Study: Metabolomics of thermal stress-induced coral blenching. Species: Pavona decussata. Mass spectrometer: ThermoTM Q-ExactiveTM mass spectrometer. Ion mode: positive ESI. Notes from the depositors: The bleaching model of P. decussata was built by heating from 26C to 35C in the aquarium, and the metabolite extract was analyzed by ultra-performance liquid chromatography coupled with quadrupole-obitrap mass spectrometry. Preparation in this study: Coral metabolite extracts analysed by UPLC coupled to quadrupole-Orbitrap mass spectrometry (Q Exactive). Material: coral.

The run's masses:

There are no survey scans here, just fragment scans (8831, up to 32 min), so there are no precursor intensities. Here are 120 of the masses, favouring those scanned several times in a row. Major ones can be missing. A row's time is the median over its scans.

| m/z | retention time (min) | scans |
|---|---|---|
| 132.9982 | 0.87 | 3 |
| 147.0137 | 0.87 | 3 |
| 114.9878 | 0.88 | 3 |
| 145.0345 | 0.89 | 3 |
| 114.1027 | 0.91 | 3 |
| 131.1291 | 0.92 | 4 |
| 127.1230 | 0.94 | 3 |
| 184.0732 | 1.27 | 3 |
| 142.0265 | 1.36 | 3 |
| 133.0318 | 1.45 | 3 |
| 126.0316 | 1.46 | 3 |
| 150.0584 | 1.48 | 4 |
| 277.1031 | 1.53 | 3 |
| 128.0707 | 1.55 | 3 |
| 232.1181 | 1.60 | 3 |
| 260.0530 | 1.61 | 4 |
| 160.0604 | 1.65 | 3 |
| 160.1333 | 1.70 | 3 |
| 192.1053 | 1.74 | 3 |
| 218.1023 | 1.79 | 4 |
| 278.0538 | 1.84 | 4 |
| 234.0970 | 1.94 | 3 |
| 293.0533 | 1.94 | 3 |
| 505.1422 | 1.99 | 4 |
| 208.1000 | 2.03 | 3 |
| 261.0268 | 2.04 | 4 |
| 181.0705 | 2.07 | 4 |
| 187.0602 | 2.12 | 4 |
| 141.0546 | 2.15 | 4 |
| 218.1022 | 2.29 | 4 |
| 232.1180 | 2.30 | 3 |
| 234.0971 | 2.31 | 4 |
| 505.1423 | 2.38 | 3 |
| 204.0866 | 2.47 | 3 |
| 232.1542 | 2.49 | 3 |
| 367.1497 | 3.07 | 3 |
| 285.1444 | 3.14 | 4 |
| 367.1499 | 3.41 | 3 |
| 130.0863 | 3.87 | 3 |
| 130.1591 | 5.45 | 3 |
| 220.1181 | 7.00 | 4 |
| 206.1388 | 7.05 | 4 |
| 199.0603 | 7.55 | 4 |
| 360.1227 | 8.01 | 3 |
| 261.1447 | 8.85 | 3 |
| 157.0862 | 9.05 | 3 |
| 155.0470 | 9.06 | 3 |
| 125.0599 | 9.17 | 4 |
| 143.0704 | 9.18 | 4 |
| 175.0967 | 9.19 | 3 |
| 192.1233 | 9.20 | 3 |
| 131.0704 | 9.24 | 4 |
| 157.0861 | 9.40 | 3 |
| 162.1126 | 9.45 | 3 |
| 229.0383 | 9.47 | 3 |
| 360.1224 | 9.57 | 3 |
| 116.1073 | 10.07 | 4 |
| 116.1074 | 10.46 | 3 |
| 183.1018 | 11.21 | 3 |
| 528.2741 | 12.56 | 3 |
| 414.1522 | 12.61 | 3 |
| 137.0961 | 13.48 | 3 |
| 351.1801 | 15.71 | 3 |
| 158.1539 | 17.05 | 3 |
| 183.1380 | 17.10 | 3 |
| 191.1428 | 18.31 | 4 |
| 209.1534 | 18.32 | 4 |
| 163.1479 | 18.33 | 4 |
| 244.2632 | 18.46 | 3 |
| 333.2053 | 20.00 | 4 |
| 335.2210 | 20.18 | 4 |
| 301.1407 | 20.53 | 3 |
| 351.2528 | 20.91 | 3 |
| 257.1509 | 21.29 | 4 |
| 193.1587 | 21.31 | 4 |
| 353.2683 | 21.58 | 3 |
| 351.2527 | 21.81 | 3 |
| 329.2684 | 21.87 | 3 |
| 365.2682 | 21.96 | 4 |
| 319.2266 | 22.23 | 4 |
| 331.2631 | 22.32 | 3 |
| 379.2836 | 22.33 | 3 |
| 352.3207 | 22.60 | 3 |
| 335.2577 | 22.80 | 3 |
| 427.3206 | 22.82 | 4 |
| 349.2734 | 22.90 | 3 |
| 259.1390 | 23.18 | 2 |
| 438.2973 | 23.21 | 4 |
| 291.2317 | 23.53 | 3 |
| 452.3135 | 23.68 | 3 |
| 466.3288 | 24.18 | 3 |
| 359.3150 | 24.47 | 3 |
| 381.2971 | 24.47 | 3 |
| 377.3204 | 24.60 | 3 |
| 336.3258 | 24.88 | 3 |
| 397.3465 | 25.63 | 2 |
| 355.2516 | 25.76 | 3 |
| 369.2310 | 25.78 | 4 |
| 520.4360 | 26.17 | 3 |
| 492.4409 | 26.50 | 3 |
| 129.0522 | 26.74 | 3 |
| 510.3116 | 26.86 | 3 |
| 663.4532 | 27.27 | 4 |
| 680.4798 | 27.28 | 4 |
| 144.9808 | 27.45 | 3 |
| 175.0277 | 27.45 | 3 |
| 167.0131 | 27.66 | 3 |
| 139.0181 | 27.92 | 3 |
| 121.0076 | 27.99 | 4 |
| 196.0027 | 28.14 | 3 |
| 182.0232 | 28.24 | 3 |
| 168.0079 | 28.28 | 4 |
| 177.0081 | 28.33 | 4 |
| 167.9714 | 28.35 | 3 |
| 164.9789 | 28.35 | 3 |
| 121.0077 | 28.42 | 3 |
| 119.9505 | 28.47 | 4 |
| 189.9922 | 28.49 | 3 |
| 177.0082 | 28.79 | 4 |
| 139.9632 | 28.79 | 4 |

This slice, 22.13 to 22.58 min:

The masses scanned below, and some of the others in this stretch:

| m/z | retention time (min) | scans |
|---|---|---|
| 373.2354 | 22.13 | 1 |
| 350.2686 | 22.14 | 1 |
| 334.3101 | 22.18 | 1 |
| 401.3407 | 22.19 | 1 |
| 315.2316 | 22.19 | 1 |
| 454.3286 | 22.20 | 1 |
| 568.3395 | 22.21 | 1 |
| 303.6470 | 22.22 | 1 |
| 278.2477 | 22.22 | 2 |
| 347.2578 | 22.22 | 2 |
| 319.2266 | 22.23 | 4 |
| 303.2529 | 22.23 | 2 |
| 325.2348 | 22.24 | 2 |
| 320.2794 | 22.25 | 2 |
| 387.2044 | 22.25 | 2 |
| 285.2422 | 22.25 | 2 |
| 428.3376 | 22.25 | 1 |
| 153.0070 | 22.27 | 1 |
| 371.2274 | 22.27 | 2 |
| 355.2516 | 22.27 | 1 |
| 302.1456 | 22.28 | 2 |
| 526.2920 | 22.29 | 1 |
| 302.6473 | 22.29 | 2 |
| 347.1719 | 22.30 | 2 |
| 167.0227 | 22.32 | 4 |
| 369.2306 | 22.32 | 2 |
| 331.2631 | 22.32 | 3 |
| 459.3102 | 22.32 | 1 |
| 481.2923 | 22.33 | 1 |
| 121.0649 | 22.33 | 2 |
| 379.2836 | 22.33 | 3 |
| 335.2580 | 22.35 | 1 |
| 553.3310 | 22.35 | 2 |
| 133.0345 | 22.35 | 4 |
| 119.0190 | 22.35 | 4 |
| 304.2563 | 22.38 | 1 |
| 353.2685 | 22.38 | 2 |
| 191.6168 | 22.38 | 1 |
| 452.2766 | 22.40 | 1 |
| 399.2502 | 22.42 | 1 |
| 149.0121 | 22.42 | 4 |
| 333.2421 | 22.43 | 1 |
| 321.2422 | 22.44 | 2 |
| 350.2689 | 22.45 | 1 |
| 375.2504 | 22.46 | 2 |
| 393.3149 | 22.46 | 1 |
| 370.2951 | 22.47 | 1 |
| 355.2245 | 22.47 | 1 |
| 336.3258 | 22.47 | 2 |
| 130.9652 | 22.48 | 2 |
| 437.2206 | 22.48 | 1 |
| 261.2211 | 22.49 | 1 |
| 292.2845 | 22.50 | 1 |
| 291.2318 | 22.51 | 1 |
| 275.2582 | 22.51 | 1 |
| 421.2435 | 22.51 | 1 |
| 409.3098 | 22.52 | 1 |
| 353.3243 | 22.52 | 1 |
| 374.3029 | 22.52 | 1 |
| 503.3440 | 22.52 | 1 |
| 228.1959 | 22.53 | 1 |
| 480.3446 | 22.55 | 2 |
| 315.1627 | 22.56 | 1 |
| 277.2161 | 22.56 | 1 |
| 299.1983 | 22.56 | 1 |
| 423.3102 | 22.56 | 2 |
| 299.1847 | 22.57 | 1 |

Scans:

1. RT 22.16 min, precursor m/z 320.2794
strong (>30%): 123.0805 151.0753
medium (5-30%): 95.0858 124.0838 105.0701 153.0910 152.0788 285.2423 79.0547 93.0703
A weak lead: MG 14:0, C17H34O4, [M+NH4]+. Estimated probability 0.60.
Assigned peaks:
  m/z 285.2423 C17H33O3+
  m/z 153.0910 C9H13O2+
  m/z 123.0805 C8H11O+
  m/z 105.0701 C8H9+
  m/z 95.0858 C7H11+
  m/z 93.0703 C7H9+
  m/z 79.0547 C6H7+

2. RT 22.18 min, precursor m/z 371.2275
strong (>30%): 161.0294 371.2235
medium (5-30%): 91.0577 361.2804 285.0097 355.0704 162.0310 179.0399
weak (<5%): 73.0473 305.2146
Tentative composition C16H35O9+. The call may need more than this one scan.

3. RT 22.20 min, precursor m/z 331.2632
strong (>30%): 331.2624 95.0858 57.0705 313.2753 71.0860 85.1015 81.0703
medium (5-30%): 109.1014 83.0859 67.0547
Ion formula C22H35O2+; adduct and structure open. Estimated probability 0.99.
Assigned peaks:
  m/z 331.2624 C22H35O2+ precursor
  m/z 109.1014 C8H13+
  m/z 95.0858 C7H11+
  m/z 85.1015 C6H13+
  m/z 83.0859 C6H11+
  m/z 81.0703 C6H9+
  m/z 71.0860 C5H11+
  m/z 67.0547 C5H7+
  m/z 57.0705 C4H9+

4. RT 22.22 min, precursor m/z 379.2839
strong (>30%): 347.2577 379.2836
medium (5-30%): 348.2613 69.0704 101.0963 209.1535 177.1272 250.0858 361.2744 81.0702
Ion formula C23H39O4+; adduct and structure open. Estimated probability 0.96.
Assigned peaks:
  m/z 379.2836 C23H39O4+ precursor
  m/z 361.2744 C23H37O3+
  m/z 347.2577 C22H35O3+
  m/z 209.1535 C13H21O2+
  m/z 177.1272 C12H17O+
  m/z 101.0963 C6H13O+
  m/z 81.0702 C6H9+
  m/z 69.0704 C5H9+

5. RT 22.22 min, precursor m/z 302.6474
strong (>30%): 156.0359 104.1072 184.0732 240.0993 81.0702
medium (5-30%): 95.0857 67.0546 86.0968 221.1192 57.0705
Low-mass fragments fit 95.0857 C7H11+, 86.0968 C5H12N+, 81.0702 C6H9+, 67.0546 C5H7+, 57.0705 C4H9+.

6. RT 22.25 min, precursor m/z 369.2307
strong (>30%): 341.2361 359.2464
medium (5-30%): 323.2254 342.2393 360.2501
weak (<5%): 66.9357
Neutral losses: CO to 341.2361, CH2O2 to 323.2254.

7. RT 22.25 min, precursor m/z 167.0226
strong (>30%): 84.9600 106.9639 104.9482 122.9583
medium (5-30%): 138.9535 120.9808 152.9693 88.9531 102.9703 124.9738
Reads as inorganic or metal-containing ion. Estimated probability 0.80.

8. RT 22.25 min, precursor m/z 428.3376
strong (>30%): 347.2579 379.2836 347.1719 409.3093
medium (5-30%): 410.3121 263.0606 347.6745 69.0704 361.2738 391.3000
Tentative composition C24H46NO5+. Estimated probability 0.57.
Assigned peaks:
  m/z 379.2836 C23H39O4+
  m/z 361.2738 C23H37O3+
  m/z 347.2579 C22H35O3+
  m/z 69.0704 C5H9+

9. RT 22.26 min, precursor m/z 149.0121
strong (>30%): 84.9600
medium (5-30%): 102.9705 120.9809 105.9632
Likely calcium adduct ion: CaC3H9O4+. Estimated probability 0.72.

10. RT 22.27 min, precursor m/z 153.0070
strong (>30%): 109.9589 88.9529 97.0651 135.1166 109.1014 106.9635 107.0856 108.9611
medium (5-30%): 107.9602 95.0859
Unknown.

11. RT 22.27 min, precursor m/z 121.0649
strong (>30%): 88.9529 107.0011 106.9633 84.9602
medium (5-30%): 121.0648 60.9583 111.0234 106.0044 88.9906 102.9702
Tentative composition C8H9O+. The call may need more than this one scan. Some main peaks are unassigned, so the spectrum may be mixed.

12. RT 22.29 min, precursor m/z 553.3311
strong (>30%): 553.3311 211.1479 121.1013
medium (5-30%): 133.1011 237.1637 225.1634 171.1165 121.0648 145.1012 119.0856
Ranked ion formulas (unconfirmed): C37H45O4+, score 0.81. Under C37H45O4+: fragment formulas: 237.1637 C18H21+, 225.1634 C17H21+, 211.1479 C16H19+, 171.1165 C13H15+, 145.1012 C11H13+, 133.1011 C10H13+, 121.1013 C9H13+, 121.0648 C8H9O+, 119.0856 C9H11+.

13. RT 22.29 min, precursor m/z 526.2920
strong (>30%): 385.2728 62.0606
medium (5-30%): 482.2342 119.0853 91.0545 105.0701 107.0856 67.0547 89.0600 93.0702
Ion formula C27H45NO7P+; adduct and structure open. Estimated probability 1.00. Likely class: Glycerophospholipids.
Assigned peaks:
  m/z 119.0853 C9H11+
  m/z 107.0856 C8H11+
  m/z 105.0701 C8H9+
  m/z 93.0702 C7H9+
  m/z 91.0545 C7H7+
  m/z 67.0547 C5H7+
  m/z 62.0606 C2H8NO+

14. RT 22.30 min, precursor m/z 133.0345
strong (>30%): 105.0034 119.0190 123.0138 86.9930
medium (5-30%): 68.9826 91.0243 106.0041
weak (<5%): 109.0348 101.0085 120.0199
Likely magnesium adduct ion: MgC3H9O4+. Estimated probability 0.97.

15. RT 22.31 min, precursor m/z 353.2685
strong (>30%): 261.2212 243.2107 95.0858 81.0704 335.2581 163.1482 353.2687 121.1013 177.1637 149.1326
A weak lead: MG 18:3, C21H36O4, [M+H]+. Estimated probability 0.56.
Assigned peaks:
  m/z 353.2687 C21H37O4+ precursor
  m/z 335.2581 C21H35O3+
  m/z 261.2212 C18H29O+
  m/z 243.2107 C18H27+
  m/z 177.1637 C13H21+
  m/z 163.1482 C12H19+
  m/z 149.1326 C11H17+
  m/z 121.1013 C9H13+
  m/z 95.0858 C7H11+
  m/z 81.0704 C6H9+

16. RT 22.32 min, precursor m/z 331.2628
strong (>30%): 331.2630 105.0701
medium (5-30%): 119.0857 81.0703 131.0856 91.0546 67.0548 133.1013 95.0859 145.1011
Likely formula C22H34O2 ([M+H]+, ion C22H35O2+). Estimated probability 0.80. Likely class: Fatty Acyls.
Assigned peaks:
  m/z 331.2630 C22H35O2+ precursor
  m/z 145.1011 C11H13+
  m/z 133.1013 C10H13+
  m/z 131.0856 C10H11+
  m/z 119.0857 C9H11+
  m/z 105.0701 C8H9+
  m/z 95.0859 C7H11+
  m/z 91.0546 C7H7+
  m/z 81.0703 C6H9+
  m/z 67.0548 C5H7+

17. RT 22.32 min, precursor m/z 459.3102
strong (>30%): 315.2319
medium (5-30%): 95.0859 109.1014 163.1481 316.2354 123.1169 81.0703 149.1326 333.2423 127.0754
Ion formula C28H43O5+; adduct and structure open. Estimated probability 0.99. Likely class: Prenol lipids.
Assigned peaks:
  m/z 333.2423 C21H33O3+
  m/z 315.2319 C21H31O2+
  m/z 163.1481 C12H19+
  m/z 149.1326 C11H17+
  m/z 127.0754 C7H11O2+
  m/z 123.1169 C9H15+
  m/z 109.1014 C8H13+
  m/z 95.0859 C7H11+
  m/z 81.0703 C6H9+

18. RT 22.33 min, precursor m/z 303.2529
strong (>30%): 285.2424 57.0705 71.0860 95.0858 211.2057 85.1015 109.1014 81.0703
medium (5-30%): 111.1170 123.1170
Comes out with scan 1, and together they fit one molecule, C17H34O4, as [M+NH4]+ there and [M+H]+ here. MG 14:0, C17H34O4, [M+H]+ (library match). Compound class: monoacylglycerol.
Assigned peaks:
  m/z 285.2424 C17H33O3+
  m/z 211.2057 C14H27O+
  m/z 123.1170 C9H15+
  m/z 111.1170 C8H15+
  m/z 109.1014 C8H13+
  m/z 95.0858 C7H11+
  m/z 85.1015 C6H13+
  m/z 81.0703 C6H9+
  m/z 71.0860 C5H11+
  m/z 57.0705 C4H9+

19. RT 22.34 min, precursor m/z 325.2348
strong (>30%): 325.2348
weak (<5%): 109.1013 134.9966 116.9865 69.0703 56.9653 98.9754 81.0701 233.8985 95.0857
Comes out with scan 18, and together they fit one molecule, C17H34O4, as [M+H]+ there and [M+Na]+ here. The ion is then C17H34NaO4+.

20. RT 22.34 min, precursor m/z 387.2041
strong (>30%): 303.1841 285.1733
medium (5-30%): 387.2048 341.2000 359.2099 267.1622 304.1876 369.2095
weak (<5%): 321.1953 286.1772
Neutral losses: CO to 359.2099, CH2O2 to 341.2000. Ranked ion formulas (unconfirmed): C23H28N2NaO2+, score 0.08.

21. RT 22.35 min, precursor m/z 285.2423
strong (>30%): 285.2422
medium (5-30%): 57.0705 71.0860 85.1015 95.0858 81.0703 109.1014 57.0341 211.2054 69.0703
Elutes with scan 18, and the two masses fit one molecule, C17H34O4, as [M+H]+ there and [M+H-H2O]+ here. The ion is then C17H33O3+.
Assigned peaks:
  m/z 285.2422 C17H33O3+ precursor
  m/z 211.2054 C14H27O+
  m/z 109.1014 C8H13+
  m/z 95.0858 C7H11+
  m/z 85.1015 C6H13+
  m/z 81.0703 C6H9+
  m/z 71.0860 C5H11+
  m/z 69.0703 C5H9+
  m/z 57.0705 C4H9+
  m/z 57.0341 C3H5O+

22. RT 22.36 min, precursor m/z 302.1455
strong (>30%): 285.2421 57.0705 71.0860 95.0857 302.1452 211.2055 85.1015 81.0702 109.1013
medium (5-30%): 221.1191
Low-mass fragments fit 95.0857 C7H11+, 85.1015 C6H13+, 81.0702 C6H9+, 71.0860 C5H11+, 57.0705 C4H9+.

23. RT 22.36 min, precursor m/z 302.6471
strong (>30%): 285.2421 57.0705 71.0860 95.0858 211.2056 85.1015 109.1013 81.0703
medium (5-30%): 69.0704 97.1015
Low-mass fragments fit 97.1015 C7H13+, 95.0858 C7H11+, 85.1015 C6H13+, 81.0703 C6H9+, 71.0860 C5H11+, 69.0704 C5H9+, 57.0705 C4H9+.

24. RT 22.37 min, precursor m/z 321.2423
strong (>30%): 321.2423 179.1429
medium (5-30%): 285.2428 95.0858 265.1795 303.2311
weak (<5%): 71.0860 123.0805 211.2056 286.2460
Ion formula C20H33O3+; adduct and structure open. Estimated probability 1.00.
Assigned peaks:
  m/z 321.2423 C20H33O3+ precursor
  m/z 303.2311 C20H31O2+
  m/z 265.1795 C16H25O3+
  m/z 211.2056 C14H27O+
  m/z 179.1429 C12H19O+
  m/z 123.0805 C8H11O+
  m/z 95.0858 C7H11+
  m/z 71.0860 C5H11+

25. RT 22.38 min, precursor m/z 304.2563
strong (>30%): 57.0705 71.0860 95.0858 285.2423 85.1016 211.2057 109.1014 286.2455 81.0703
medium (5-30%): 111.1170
Likely the lipid MG 14:0 (C17H34O4, [M+H]+). What was isolated is the M+1 isotope of that ion. Estimated probability 0.76.

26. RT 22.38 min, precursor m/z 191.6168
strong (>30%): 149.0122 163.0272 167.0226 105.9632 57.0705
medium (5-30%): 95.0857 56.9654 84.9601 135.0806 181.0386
Not annotated.

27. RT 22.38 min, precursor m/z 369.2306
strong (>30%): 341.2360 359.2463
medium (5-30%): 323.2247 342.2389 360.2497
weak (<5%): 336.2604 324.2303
Neutral losses: CO to 341.2360, CH2O2 to 323.2247.

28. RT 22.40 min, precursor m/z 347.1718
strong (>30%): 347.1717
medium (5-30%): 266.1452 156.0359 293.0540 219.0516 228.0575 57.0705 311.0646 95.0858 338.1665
Low-mass fragments fit 95.0858 C7H11+, 57.0705 C4H9+.

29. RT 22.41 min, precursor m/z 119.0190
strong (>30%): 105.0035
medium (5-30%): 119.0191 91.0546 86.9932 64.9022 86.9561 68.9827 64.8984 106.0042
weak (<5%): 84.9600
Likely magnesium adduct ion: MgC2H7O4+. Estimated probability 0.97.

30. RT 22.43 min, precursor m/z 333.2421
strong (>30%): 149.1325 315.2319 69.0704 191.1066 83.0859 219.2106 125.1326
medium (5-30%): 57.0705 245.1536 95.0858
Ion formula C21H33O3+; adduct and structure open. Estimated probability 1.00. Likely class: Prenol lipids.
Assigned peaks:
  m/z 315.2319 C21H31O2+
  m/z 245.1536 C16H21O2+
  m/z 219.2106 C16H27+
  m/z 191.1066 C12H15O2+
  m/z 149.1325 C11H17+
  m/z 125.1326 C9H17+
  m/z 95.0858 C7H11+
  m/z 83.0859 C6H11+
  m/z 69.0704 C5H9+
  m/z 57.0705 C4H9+

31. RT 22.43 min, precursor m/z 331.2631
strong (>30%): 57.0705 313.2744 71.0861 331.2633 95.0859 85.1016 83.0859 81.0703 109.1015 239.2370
Ion formula C22H35O2+; adduct and structure open. Estimated probability 0.99.
Assigned peaks:
  m/z 331.2633 C22H35O2+ precursor
  m/z 239.2370 C16H31O+
  m/z 109.1015 C8H13+
  m/z 95.0859 C7H11+
  m/z 85.1016 C6H13+
  m/z 83.0859 C6H11+
  m/z 81.0703 C6H9+
  m/z 71.0861 C5H11+
  m/z 57.0705 C4H9+

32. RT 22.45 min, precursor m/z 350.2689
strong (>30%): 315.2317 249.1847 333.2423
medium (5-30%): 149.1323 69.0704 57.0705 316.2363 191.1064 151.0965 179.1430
Ion formula C21H36NO3+; adduct and structure open. Estimated probability 1.00.
Assigned peaks:
  m/z 333.2423 C21H33O3+
  m/z 315.2317 C21H31O2+
  m/z 249.1847 C16H25O2+
  m/z 191.1064 C12H15O2+
  m/z 179.1430 C12H19O+
  m/z 149.1323 C11H17+
  m/z 69.0704 C5H9+
  m/z 57.0705 C4H9+

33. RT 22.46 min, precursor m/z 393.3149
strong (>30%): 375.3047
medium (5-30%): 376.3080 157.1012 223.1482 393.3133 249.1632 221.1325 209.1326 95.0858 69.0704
Tentative composition C28H41O+. Estimated probability 0.78.
Assigned peaks:
  m/z 393.3133 C28H41O+ precursor
  m/z 375.3047 C28H39+
  m/z 249.1632 C19H21+
  m/z 223.1482 C17H19+
  m/z 221.1325 C17H17+
  m/z 209.1326 C16H17+
  m/z 157.1012 C12H13+
  m/z 95.0858 C7H11+
  m/z 69.0704 C5H9+

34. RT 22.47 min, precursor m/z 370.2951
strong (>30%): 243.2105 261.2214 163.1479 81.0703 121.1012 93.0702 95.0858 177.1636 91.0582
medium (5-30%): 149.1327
A weak lead: MG 18:3, C21H36O4, [M+NH4]+. Estimated probability 0.51.
Assigned peaks:
  m/z 261.2214 C18H29O+
  m/z 243.2105 C18H27+
  m/z 177.1636 C13H21+
  m/z 163.1479 C12H19+
  m/z 149.1327 C11H17+
  m/z 121.1012 C9H13+
  m/z 95.0858 C7H11+
  m/z 93.0702 C7H9+
  m/z 81.0703 C6H9+

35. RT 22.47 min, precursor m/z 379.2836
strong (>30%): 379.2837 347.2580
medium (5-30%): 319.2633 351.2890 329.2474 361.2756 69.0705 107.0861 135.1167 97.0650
Tentative composition C23H39O4+. Estimated probability 0.70.
Assigned peaks:
  m/z 379.2837 C23H39O4+ precursor
  m/z 361.2756 C23H37O3+
  m/z 351.2890 C22H39O3+
  m/z 347.2580 C22H35O3+
  m/z 329.2474 C22H33O2+
  m/z 319.2633 C21H35O2+
  m/z 135.1167 C10H15+
  m/z 107.0861 C8H11+
  m/z 97.0650 C6H9O+
  m/z 69.0705 C5H9+

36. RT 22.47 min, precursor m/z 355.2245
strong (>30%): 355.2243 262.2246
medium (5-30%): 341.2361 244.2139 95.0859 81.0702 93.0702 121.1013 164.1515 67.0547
Likely formula C21H32O3 ([M+Na]+, ion C21H32NaO3+). Another ion of the same compound would help confirm this. Estimated probability 0.91.
Assigned peaks:
  m/z 355.2243 C21H32NaO3+ precursor
  m/z 121.1013 C9H13+
  m/z 95.0859 C7H11+
  m/z 93.0702 C7H9+
  m/z 81.0702 C6H9+
  m/z 67.0547 C5H7+

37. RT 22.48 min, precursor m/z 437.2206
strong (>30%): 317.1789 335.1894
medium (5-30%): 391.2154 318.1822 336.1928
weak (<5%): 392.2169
Neutral losses: CH2O2 to 391.2154. Ranked ion formulas (unconfirmed): C21H33N4O4S+, score 0.10.

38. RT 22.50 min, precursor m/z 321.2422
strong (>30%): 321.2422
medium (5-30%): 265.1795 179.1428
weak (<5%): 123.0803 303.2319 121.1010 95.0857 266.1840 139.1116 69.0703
Ion formula C20H33O3+; adduct and structure open. Estimated probability 1.00.
Assigned peaks:
  m/z 321.2422 C20H33O3+ precursor
  m/z 303.2319 C20H31O2+
  m/z 265.1795 C16H25O3+
  m/z 179.1428 C12H19O+
  m/z 139.1116 C9H15O+
  m/z 123.0803 C8H11O+
  m/z 121.1010 C9H13+
  m/z 95.0857 C7H11+
  m/z 69.0703 C5H9+

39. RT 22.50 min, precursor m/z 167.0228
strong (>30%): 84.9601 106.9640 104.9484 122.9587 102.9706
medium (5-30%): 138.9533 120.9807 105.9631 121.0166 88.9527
Reads as inorganic or metal-containing ion. Estimated probability 0.80.

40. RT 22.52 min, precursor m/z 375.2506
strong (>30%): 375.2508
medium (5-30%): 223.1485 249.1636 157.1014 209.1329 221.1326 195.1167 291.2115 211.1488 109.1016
This mass peaks at the same time as that of scan 15, and the two masses fit one molecule, C21H36O4, as [M+H]+ there and [M+Na]+ here. From this scan alone: Low-mass fragments fit 157.1014 C12H13+, 109.1016 C8H13+.

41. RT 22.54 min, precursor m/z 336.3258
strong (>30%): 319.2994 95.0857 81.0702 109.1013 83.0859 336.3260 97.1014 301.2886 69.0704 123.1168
Likely formula C22H41NO ([M+H]+, ion C22H42NO+). Estimated probability 0.93.
Assigned peaks:
  m/z 336.3260 C22H42NO+ precursor
  m/z 319.2994 C22H39O+
  m/z 301.2886 C22H37+
  m/z 123.1168 C9H15+
  m/z 109.1013 C8H13+
  m/z 97.1014 C7H13+
  m/z 95.0857 C7H11+
  m/z 83.0859 C6H11+
  m/z 81.0702 C6H9+
  m/z 69.0704 C5H9+

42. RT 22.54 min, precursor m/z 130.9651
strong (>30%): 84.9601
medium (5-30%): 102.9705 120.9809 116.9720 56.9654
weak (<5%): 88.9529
Reads as inorganic or metal-containing ion. Estimated probability 0.80.

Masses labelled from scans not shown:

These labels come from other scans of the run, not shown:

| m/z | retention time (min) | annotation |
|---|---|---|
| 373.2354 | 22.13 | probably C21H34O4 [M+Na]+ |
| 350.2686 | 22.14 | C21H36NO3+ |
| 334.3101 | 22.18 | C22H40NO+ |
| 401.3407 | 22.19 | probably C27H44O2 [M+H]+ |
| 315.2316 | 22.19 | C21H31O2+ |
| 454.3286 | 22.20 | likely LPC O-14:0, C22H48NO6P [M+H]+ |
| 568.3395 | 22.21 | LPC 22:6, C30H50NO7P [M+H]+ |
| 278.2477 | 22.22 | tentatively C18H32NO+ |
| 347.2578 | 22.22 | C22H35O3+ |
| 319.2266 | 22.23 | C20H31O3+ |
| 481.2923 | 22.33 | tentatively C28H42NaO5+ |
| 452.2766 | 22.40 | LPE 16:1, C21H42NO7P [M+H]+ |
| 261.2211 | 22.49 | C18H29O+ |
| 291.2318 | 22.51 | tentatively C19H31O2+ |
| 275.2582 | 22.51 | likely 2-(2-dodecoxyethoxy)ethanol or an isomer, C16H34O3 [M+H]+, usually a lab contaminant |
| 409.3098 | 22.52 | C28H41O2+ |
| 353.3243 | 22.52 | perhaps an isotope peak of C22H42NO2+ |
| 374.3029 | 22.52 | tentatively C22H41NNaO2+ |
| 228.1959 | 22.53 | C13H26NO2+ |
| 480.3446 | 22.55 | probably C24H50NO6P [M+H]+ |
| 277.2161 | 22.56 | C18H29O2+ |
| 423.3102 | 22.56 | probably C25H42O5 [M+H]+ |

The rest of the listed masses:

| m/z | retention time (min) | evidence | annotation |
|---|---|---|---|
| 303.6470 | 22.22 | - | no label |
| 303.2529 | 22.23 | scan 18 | putatively MG 14:0, C17H34O4 [M+H]+ |
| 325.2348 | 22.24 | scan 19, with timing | probably [M+Na]+ of the molecule that gives 303.2529 (putatively MG 14:0) |
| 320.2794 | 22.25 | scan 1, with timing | probably [M+NH4]+ of the molecule that gives 303.2529 (putatively MG 14:0) |
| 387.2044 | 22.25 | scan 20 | no label |
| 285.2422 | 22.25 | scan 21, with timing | probably [M+H-H2O]+ of the molecule that gives 303.2529 (putatively MG 14:0) |
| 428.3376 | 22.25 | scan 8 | tentatively C24H46NO5+ |
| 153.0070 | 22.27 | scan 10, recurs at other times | no label (perhaps background, or a peak's tail) |
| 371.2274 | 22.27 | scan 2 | tentatively C16H35O9+ |
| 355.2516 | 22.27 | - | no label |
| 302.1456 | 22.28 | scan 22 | no label |
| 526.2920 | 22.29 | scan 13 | C27H45NO7P+ |
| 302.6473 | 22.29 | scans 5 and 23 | no label |
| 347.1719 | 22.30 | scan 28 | no label |
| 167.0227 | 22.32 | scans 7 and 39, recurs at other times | probably an inorganic or metal-containing ion (perhaps background, or a peak's tail) |
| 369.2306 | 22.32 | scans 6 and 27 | no label |
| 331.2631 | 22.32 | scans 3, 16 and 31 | probably C22H34O2 [M+H]+ |
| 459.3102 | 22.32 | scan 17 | C28H43O5+ |
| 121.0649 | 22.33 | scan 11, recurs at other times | tentatively C8H9O+ (the spectrum may be mixed) (perhaps background, or a peak's tail) |
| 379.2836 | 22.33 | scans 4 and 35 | C23H39O4+ |
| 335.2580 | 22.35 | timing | probably [M+H-H2O]+ of the molecule that gives 353.2685 (tentatively MG 18:3) |
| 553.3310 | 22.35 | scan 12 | no label |
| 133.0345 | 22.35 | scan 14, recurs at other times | probably a magnesium adduct ion (perhaps background, or a peak's tail) |
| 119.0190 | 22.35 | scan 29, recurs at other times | probably a magnesium adduct ion (perhaps background, or a peak's tail) |
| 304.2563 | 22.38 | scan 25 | perhaps an isotope peak of C17H35O4+ |
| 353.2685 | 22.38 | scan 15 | tentatively MG 18:3, C21H36O4 [M+H]+ |
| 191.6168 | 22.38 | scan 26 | no label |
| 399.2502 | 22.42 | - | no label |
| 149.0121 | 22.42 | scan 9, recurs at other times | probably a calcium adduct ion (perhaps background, or a peak's tail) |
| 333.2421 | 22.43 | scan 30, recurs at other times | C21H33O3+ (perhaps background, or a peak's tail) |
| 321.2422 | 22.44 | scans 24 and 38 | C20H33O3+ |
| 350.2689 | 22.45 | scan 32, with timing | probably [M+NH4]+ of the molecule that gives 355.2245 (C21H32O3) |
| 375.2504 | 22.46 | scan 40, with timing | probably [M+Na]+ of the molecule that gives 353.2685 (tentatively MG 18:3) |
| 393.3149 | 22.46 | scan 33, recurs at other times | tentatively C28H41O+ (perhaps background, or a peak's tail) |
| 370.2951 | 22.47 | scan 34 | tentatively MG 18:3, C21H36O4 [M+NH4]+ |
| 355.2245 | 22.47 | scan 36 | probably C21H32O3 [M+Na]+ |
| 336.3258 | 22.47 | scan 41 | probably C22H41NO [M+H]+ |
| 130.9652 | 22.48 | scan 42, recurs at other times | probably an inorganic or metal-containing ion (perhaps background, or a peak's tail) |
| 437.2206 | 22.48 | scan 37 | no label |
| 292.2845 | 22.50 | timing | probably [M+NH4]+ of the molecule that gives 275.2582 (likely 2-(2-dodecoxyethoxy)ethanol or an isomer), usually a lab contaminant |
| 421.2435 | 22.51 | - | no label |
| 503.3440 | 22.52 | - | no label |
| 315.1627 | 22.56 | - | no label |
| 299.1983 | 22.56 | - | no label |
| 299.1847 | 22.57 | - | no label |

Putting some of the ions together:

- At 22.23 min, 4 masses probably come from one molecule, putatively MG 14:0 (C17H34O4): 303.2529 [M+H]+, 325.2348 [M+Na]+, 320.2794 [M+NH4]+ and 285.2422 [M+H-H2O]+.
- At 22.38 min, 3 masses probably come from one molecule, tentatively MG 18:3 (C21H36O4): 353.2685 [M+H]+, 375.2504 [M+Na]+ and 335.2580 [M+H-H2O]+.
- At 22.47 min, 2 masses probably come from one molecule, C21H32O3: 355.2245 [M+Na]+ and 350.2689 [M+NH4]+.
- At 22.51 min, 2 masses probably come from one molecule, likely 2-(2-dodecoxyethoxy)ethanol or an isomer (C16H34O3), usually a lab contaminant: 275.2582 [M+H]+ and 292.2845 [M+NH4]+.